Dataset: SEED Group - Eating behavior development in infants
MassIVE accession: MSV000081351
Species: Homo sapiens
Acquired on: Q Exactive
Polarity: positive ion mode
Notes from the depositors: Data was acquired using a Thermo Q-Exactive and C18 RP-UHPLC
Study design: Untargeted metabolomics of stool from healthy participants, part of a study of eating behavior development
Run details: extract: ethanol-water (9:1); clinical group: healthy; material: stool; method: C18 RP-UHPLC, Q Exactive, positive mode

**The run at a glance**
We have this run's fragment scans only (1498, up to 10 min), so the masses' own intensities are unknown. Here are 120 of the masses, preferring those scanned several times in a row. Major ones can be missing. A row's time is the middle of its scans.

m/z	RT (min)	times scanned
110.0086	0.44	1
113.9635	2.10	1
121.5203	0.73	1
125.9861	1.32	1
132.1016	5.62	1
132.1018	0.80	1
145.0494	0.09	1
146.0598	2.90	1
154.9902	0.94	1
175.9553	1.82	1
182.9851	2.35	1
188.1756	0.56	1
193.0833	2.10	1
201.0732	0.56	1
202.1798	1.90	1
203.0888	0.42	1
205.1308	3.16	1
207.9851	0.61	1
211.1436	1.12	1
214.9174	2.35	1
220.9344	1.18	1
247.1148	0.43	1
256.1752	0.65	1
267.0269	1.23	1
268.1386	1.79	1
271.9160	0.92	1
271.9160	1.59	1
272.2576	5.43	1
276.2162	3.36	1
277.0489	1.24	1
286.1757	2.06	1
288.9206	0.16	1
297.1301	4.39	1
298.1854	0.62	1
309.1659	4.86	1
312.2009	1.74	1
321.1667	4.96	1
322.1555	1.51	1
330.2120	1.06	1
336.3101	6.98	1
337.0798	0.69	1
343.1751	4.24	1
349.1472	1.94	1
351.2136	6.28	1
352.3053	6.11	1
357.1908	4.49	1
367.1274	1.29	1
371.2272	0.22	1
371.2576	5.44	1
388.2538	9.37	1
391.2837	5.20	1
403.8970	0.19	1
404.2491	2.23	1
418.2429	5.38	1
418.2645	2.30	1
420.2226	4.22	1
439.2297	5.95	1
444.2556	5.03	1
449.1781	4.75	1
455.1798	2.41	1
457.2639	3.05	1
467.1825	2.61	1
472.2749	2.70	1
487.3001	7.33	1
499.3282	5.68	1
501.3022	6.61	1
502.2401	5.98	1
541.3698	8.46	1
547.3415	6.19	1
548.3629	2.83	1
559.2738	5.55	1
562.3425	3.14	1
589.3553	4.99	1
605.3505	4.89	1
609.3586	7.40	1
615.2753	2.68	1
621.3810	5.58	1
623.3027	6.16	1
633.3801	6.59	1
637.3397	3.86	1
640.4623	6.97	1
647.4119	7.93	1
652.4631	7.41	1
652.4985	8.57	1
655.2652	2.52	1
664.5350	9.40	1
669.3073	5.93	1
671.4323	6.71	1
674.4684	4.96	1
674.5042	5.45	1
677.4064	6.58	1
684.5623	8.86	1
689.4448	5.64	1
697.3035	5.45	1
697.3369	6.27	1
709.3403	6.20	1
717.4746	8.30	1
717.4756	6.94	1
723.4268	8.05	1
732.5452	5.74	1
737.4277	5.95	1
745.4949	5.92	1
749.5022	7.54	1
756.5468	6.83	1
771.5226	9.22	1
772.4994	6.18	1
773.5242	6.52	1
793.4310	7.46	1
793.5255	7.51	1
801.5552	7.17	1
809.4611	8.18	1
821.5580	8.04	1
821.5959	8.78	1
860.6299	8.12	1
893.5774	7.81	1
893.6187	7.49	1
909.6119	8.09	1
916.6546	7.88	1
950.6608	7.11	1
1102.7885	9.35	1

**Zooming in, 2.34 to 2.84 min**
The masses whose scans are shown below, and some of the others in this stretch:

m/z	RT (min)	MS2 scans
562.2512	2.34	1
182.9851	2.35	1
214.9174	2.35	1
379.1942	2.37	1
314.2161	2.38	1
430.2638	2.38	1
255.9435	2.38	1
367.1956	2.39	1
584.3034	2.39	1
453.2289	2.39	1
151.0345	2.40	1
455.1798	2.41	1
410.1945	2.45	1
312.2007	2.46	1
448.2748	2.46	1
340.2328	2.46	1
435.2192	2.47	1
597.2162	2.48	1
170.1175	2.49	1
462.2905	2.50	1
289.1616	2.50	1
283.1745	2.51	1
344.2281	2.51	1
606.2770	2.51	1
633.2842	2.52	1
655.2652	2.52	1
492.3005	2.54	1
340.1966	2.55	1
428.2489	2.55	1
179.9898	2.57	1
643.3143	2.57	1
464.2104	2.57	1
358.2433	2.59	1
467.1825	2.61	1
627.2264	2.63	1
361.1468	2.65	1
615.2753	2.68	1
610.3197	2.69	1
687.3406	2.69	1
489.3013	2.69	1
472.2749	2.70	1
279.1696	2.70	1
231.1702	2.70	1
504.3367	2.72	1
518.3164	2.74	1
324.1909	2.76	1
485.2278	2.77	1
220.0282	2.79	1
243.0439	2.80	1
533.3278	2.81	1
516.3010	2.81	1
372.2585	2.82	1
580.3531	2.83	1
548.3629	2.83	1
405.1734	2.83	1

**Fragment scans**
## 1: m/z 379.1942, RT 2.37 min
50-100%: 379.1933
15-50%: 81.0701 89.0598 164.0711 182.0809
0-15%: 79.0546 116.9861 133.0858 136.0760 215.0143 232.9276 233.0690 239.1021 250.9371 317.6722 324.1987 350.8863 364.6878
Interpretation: Tentative composition C15H32NaO9+. This ion alone may not settle the call.

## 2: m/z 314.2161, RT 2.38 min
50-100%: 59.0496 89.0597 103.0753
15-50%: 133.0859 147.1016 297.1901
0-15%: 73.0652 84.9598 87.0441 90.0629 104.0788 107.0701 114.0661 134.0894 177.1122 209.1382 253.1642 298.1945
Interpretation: Likely hexaethylene glycol monomethyl ether, COCCOCCOCCOCCOCCOCCO (C13H28O7, [M+NH4]+). (p = 0.78). Likely class: Organooxygen compounds.
Structure candidates for C13H28O7 [M+NH4]+, most likely first:
hexaethylene glycol monomethyl ether, COCCOCCOCCOCCOCCOCCO 0.78
none of these 0.22
Annotated peaks:
59.0496 = C3H7O+
87.0441 = C4H7O2+
89.0597 = C4H9O2+
103.0753 = C5H11O2+ (*CCOCCOC)
147.1016 = C7H15O3+ (*CCOCCOCCOC)
297.1901 = C13H29O7+ loss of NH3

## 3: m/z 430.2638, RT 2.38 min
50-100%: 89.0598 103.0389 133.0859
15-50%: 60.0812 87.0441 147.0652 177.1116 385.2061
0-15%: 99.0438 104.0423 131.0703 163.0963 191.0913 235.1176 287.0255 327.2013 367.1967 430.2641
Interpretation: Tentatively CCOC(=O)COCCOCCOCCOCCOCCOCCOCCO (C18H36O10, [M+NH4]+). (p = 0.67). Likely class: Carboxylic acids and derivatives.
Structure candidates for C18H36O10 [M+NH4]+, most likely first:
CCOC(=O)COCCOCCOCCOCCOCCOCCOCCO 0.67
COC(=O)CCOCCOCCOCCOCCOCCOCCOCCO 0.05
none of these 0.28
Annotated peaks:
87.0441 = C4H7O2+
89.0598 = C4H9O2+
103.0389 = C4H7O3+
131.0703 = C6H11O3+
147.0652 = C6H11O4+
177.1116 = C8H17O4+
191.0913 = C8H15O5+
235.1176 = C10H19O6+
327.2013 = C14H31O8+
367.1967 = C16H31O9+
385.2061 = C16H33O10+ loss of C2H7N
430.2641 = precursor

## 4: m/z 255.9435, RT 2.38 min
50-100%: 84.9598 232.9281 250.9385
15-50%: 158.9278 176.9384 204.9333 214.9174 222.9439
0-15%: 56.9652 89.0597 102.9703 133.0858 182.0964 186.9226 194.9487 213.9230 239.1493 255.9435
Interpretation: Likely inorganic or metal-containing ion. (p = 0.80)

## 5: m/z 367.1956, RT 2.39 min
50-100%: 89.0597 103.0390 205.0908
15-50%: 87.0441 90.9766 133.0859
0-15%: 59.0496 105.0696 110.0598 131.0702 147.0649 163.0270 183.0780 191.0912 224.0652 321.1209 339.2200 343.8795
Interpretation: Likely formula C16H30O9 ([M+H]+, ion C16H31O9+). (p = 0.88).
Structure candidates for C16H30O9 [M+H]+, most likely first:
O=C1COCCOCCOCCOCCOCCOCCOCCO1 (in silico) 0.17
none of these 0.83
Annotated peaks:
59.0496 = C3H7O+
87.0441 = C4H7O2+
89.0597 = C4H9O2+
103.0390 = C4H7O3+
105.0696 = C8H9+
131.0702 = C6H11O3+
147.0649 = C6H11O4+

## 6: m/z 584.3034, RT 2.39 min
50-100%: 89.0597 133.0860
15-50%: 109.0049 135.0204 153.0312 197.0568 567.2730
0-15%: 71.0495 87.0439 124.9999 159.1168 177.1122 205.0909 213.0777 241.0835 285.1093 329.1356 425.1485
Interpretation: Low-mass fragments fit 159.1168 C12H15+, 89.0597 C4H9O2+, 87.0439 C4H7O2+. Possible markers: 89.0597 (polyethylene glycol unit). No formula scored well. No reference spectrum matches.

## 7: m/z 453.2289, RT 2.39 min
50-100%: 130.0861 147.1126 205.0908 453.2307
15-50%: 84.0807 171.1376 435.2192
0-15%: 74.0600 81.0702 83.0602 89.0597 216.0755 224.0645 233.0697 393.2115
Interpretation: Mass differences fit H2O to 435.2192. Low-mass fragments fit 147.1126 C6H15N2O2+, 89.0597 C4H9O2+, 84.0807 C5H10N+, 83.0602 C4H7N2+, 81.0702 C6H9+, 74.0600 C3H8NO+. Possible markers: 84.0807 (lysine or pipecolate immonium). No formula scored well. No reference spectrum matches.

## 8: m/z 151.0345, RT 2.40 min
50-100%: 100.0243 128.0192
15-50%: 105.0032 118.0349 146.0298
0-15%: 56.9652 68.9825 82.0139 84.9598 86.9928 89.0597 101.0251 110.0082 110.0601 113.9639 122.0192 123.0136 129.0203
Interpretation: Reads as magnesium adduct ion (MgC5H7N2O2+). This scan alone may not settle the call. (p = 0.70)

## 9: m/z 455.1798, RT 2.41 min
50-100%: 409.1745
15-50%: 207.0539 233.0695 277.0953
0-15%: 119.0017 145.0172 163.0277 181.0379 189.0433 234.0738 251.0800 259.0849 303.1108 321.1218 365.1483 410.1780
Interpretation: Likely metal adduct ion. (p = 0.56)

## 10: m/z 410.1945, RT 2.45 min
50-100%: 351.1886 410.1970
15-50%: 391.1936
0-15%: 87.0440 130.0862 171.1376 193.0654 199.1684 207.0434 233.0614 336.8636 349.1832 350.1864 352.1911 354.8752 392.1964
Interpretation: Low-mass fragments fit 130.0862 C6H12NO2+, 87.0440 C4H7O2+. No formula scored well. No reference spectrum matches.

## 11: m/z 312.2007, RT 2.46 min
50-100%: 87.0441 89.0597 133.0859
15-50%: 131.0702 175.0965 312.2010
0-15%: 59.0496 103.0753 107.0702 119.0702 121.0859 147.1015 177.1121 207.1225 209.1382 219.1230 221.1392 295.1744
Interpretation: Likely formula C13H26O7 ([M+NH4]+, ion C13H30NO7+). (p = 0.80).
Structure candidates for C13H26O7 [M+NH4]+, most likely first:
COCCOCCOCCOCCOCCC(=O)OC 0.29
OCCOCCOCCOCCOCCOCC1CO1 0.04
COCCOCCOCCOCCOCCOCC=O 0.04
none of these 0.63
Annotated peaks:
59.0496 = C3H7O+
87.0441 = C4H7O2+
89.0597 = C4H9O2+
103.0753 = C5H11O2+
107.0702 = C4H11O3+
119.0702 = C5H11O3+
131.0702 = C6H11O3+
177.1121 = C8H17O4+
207.1225 = C9H19O5+
209.1382 = C9H21O5+
219.1230 = C10H19O5+
295.1744 = C13H27O7+ loss of NH3
312.2010 = precursor

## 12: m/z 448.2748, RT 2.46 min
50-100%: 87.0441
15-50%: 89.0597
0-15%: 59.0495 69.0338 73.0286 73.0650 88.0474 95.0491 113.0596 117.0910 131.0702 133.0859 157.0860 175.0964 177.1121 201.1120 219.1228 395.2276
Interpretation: Tentative composition C18H42NO11+. (p = 0.66).
Annotated peaks:
73.0286 = C3H5O2+
87.0441 = C4H7O2+
89.0597 = C4H9O2+
95.0491 = C6H7O+
113.0596 = C6H9O2+
131.0702 = C6H11O3+
175.0964 = C8H15O4+
219.1228 = C10H19O5+

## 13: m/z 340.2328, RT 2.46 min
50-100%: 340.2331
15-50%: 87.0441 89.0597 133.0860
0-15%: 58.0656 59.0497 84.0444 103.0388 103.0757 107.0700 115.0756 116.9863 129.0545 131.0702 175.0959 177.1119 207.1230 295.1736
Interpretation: Candidate ion formulas, none certain: C15H34NO7+, score 0.62. Assuming C15H34NO7+: assigned ions: 295.1736 C13H27O7+, 207.1230 C9H19O5+, 177.1119 C8H17O4+, 175.0959 C8H15O4+, 131.0702 C6H11O3+, 129.0545 C6H9O3+, 115.0756 C6H11O2+, 107.0700 C4H11O3+, 103.0757 C5H11O2+, 103.0388 C4H7O3+, 89.0597 C4H9O2+, 87.0441 C4H7O2+, 59.0497 C3H7O+. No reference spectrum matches.

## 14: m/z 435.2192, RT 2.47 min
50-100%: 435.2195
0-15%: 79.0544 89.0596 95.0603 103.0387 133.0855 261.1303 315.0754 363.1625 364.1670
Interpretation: Tentative composition C18H36NaO10+. This ion alone may not settle the call.

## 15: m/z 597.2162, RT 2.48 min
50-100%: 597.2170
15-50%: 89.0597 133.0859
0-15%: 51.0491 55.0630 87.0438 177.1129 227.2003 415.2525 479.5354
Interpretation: Tentative composition C28H37O14+. The call may need more than this one scan. (p = 0.64).
Annotated peaks:
87.0438 = C4H7O2+
89.0597 = C4H9O2+
177.1129 = C8H17O4+
227.2003 = C14H27O2+
597.2170 = precursor

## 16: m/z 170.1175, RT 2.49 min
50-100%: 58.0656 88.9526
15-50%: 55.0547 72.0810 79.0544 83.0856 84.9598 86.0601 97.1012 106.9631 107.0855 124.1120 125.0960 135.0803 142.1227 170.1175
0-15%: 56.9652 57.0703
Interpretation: Ion formula C9H16NO2+; adduct and structure open. This scan alone may not settle the call. (p = 0.96).
Annotated peaks:
55.0547 = C4H7+
57.0703 = C4H9+
58.0656 = C3H8N+
72.0810 = C4H10N+ loss of C5H6O2
79.0544 = C6H7+ loss of C3H9NO2
83.0856 = C6H11+ loss of C3H5NO2
86.0601 = C4H8NO+ loss of C5H8O
97.1012 = C7H13+ loss of C2H3NO2
107.0855 = C8H11+ loss of CH5NO2
124.1120 = C8H14N+ loss of CH2O2
125.0960 = C8H13O+ loss of CH3NO
135.0803 = C9H11O+ loss of H2O + NH3
142.1227 = C8H16NO+ loss of CO
170.1175 = precursor

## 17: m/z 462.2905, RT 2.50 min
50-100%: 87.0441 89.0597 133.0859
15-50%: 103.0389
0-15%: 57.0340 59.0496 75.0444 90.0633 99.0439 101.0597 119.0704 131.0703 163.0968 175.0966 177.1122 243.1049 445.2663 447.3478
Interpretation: Likely formula C19H40O11 ([M+NH4]+, ion C19H44NO11+). (p = 0.97).
Structure candidates for C19H40O11 [M+NH4]+, most likely first:
OCCOCCOCCOCCOCCOCCOCCOCCOCC(O)CO (in silico) 0.08
OCCOCCOCCOCCOCCOCCOCCOCCOCCOCO 0.03
none of these 0.89
Annotated peaks:
57.0340 = C3H5O+
59.0496 = C3H7O+
87.0441 = C4H7O2+
89.0597 = C4H9O2+
99.0439 = C5H7O2+
101.0597 = C5H9O2+
103.0389 = C4H7O3+
119.0704 = C5H11O3+
131.0703 = C6H11O3+
163.0968 = C7H15O4+
177.1122 = C8H17O4+
445.2663 = C19H41O11+ loss of NH3

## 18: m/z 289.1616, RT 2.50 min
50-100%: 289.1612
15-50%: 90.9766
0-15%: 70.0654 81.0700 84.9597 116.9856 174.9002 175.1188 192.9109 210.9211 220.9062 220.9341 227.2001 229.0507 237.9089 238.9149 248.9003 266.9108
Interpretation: Likely inorganic or metal-containing ion. (p = 0.80)

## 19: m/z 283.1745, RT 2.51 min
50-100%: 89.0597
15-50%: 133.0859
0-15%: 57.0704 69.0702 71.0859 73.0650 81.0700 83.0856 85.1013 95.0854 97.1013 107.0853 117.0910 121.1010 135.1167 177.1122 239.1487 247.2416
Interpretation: Tentatively Hexaethylene glycol, OCCOCCOCCOCCOCCOCCO (C12H26O7, [M+H]+). (p = 0.64). Likely class: Organooxygen compounds.
Structure candidates for C12H26O7 [M+H]+, most likely first:
Hexaethylene glycol, OCCOCCOCCOCCOCCOCCO 0.64
none of these 0.36
Annotated peaks:
57.0704 = C4H9+
69.0702 = C5H9+
71.0859 = C5H11+
73.0650 = C4H9O+
81.0700 = C6H9+
83.0856 = C6H11+
85.1013 = C6H13+
89.0597 = C4H9O2+
95.0854 = C7H11+
97.1013 = C7H13+
107.0853 = C8H11+
117.0910 = C6H13O2+
121.1010 = C9H13+
135.1167 = C10H15+
177.1122 = C8H17O4+
239.1487 = C10H23O6+ loss of C2H4O

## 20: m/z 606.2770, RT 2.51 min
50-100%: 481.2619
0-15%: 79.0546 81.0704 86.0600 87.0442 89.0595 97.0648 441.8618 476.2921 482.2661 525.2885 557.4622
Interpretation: Low-mass fragments fit 89.0595 C4H9O2+, 87.0442 C4H7O2+, 79.0546 C6H7+. No formula scored well. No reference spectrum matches.

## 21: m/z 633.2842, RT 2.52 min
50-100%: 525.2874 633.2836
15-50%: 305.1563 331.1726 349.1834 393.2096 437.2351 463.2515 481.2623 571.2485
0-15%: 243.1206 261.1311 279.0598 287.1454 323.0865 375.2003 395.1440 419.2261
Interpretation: Tentative composition C27H42N6NaO10+. This ion alone may not settle the call. (p = 0.77)

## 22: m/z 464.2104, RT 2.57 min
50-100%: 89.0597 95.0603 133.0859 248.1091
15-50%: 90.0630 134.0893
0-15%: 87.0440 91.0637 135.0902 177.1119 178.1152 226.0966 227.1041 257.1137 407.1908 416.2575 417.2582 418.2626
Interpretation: Low-mass fragments fit 95.0603 C5H7N2+, 89.0597 C4H9O2+, 87.0440 C4H7O2+. Possible markers: 89.0597 (polyethylene glycol unit). No formula scored well. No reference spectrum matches.

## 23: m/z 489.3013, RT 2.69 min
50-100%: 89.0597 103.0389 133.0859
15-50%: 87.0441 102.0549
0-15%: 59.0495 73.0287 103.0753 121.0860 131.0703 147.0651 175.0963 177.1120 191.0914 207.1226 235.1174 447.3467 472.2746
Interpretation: Low-mass fragments fit 131.0703 C6H11O3+, 103.0389 C4H7O3+, 102.0549 C4H8NO2+, 89.0597 C4H9O2+, 87.0441 C4H7O2+. Possible markers: 89.0597 (polyethylene glycol unit). Candidate ion formulas, none certain: C20H45N2O11+, score 0.14. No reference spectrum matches.

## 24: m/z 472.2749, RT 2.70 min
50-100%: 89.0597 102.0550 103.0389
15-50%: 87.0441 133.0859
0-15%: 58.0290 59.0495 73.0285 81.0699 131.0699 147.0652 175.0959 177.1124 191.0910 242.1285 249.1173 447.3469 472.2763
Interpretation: Tentative composition C20H42NO11+. (p = 0.51).
Annotated peaks:
59.0495 = C3H7O+
73.0285 = C3H5O2+
87.0441 = C4H7O2+
89.0597 = C4H9O2+
102.0550 = C4H8NO2+
103.0389 = C4H7O3+
131.0699 = C6H11O3+
147.0652 = C6H11O4+
175.0959 = C8H15O4+
177.1124 = C8H17O4+
191.0910 = C8H15O5+
472.2763 = precursor

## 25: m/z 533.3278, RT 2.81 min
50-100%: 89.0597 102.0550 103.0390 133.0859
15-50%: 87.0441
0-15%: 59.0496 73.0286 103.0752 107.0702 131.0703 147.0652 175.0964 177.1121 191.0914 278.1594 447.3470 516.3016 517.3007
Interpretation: Mass differences fit NH3 to 516.3016. Low-mass fragments fit 131.0703 C6H11O3+, 103.0390 C4H7O3+, 102.0550 C4H8NO2+, 89.0597 C4H9O2+, 87.0441 C4H7O2+, 73.0286 C3H5O2+. Possible markers: 89.0597 (polyethylene glycol unit). No formula scored well. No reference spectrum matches.

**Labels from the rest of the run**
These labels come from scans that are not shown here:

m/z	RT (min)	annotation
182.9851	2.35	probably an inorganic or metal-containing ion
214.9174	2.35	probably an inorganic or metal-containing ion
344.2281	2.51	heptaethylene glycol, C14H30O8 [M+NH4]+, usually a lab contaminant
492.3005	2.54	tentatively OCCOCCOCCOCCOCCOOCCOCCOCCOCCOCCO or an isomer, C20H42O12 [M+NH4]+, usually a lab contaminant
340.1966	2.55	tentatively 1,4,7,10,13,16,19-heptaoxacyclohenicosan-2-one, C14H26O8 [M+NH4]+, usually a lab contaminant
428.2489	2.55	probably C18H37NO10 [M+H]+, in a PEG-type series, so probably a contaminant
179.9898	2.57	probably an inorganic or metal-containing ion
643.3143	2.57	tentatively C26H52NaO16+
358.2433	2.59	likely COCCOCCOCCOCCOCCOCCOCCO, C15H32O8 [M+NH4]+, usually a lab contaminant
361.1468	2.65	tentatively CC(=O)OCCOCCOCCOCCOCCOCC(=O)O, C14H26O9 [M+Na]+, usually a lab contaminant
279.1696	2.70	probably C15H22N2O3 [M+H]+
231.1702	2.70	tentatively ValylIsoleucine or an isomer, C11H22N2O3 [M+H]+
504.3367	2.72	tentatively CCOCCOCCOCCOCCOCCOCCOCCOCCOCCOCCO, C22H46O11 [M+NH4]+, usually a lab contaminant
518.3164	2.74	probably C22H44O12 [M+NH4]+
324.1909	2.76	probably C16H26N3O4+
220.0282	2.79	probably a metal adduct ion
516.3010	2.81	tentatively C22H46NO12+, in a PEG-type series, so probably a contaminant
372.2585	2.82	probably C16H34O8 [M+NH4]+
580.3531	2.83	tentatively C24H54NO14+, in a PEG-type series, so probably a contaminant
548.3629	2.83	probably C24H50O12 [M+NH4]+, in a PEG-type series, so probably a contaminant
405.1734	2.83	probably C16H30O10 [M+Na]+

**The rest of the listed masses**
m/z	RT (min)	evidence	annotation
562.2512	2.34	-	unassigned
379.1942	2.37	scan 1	tentatively C15H32NaO9+
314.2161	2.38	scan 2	likely hexaethylene glycol monomethyl ether, C13H28O7 [M+NH4]+, usually a lab contaminant
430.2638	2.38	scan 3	tentatively CCOC(=O)COCCOCCOCCOCCOCCOCCOCCO, C18H36O10 [M+NH4]+, usually a lab contaminant
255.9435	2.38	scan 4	probably an inorganic or metal-containing ion
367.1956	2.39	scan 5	probably C16H30O9 [M+H]+
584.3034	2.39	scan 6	unassigned
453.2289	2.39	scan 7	unassigned
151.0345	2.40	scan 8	probably a magnesium adduct ion
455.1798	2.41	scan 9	probably a metal adduct ion
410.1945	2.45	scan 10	unassigned
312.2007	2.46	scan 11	probably C13H26O7 [M+NH4]+
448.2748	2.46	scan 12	tentatively C18H42NO11+, in a PEG-type series, so probably a contaminant
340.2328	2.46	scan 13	unassigned
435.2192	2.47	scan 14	tentatively C18H36NaO10+
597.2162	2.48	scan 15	tentatively C28H37O14+
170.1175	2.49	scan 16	probably C9H16NO2+
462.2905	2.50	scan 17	probably C19H40O11 [M+NH4]+, in a PEG-type series, so probably a contaminant
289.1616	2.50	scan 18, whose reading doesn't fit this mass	unassigned
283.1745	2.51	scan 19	tentatively Hexaethylene glycol, C12H26O7 [M+H]+, usually a lab contaminant
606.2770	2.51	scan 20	unassigned
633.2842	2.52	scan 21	tentatively C27H42N6NaO10+
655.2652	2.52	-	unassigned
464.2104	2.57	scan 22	unassigned
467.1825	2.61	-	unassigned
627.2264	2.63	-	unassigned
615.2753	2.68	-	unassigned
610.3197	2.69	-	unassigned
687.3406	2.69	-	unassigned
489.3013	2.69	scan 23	unassigned
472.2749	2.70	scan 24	tentatively C20H42NO11+, in a PEG-type series, so probably a contaminant
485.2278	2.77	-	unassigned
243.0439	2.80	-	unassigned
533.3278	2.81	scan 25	unassigned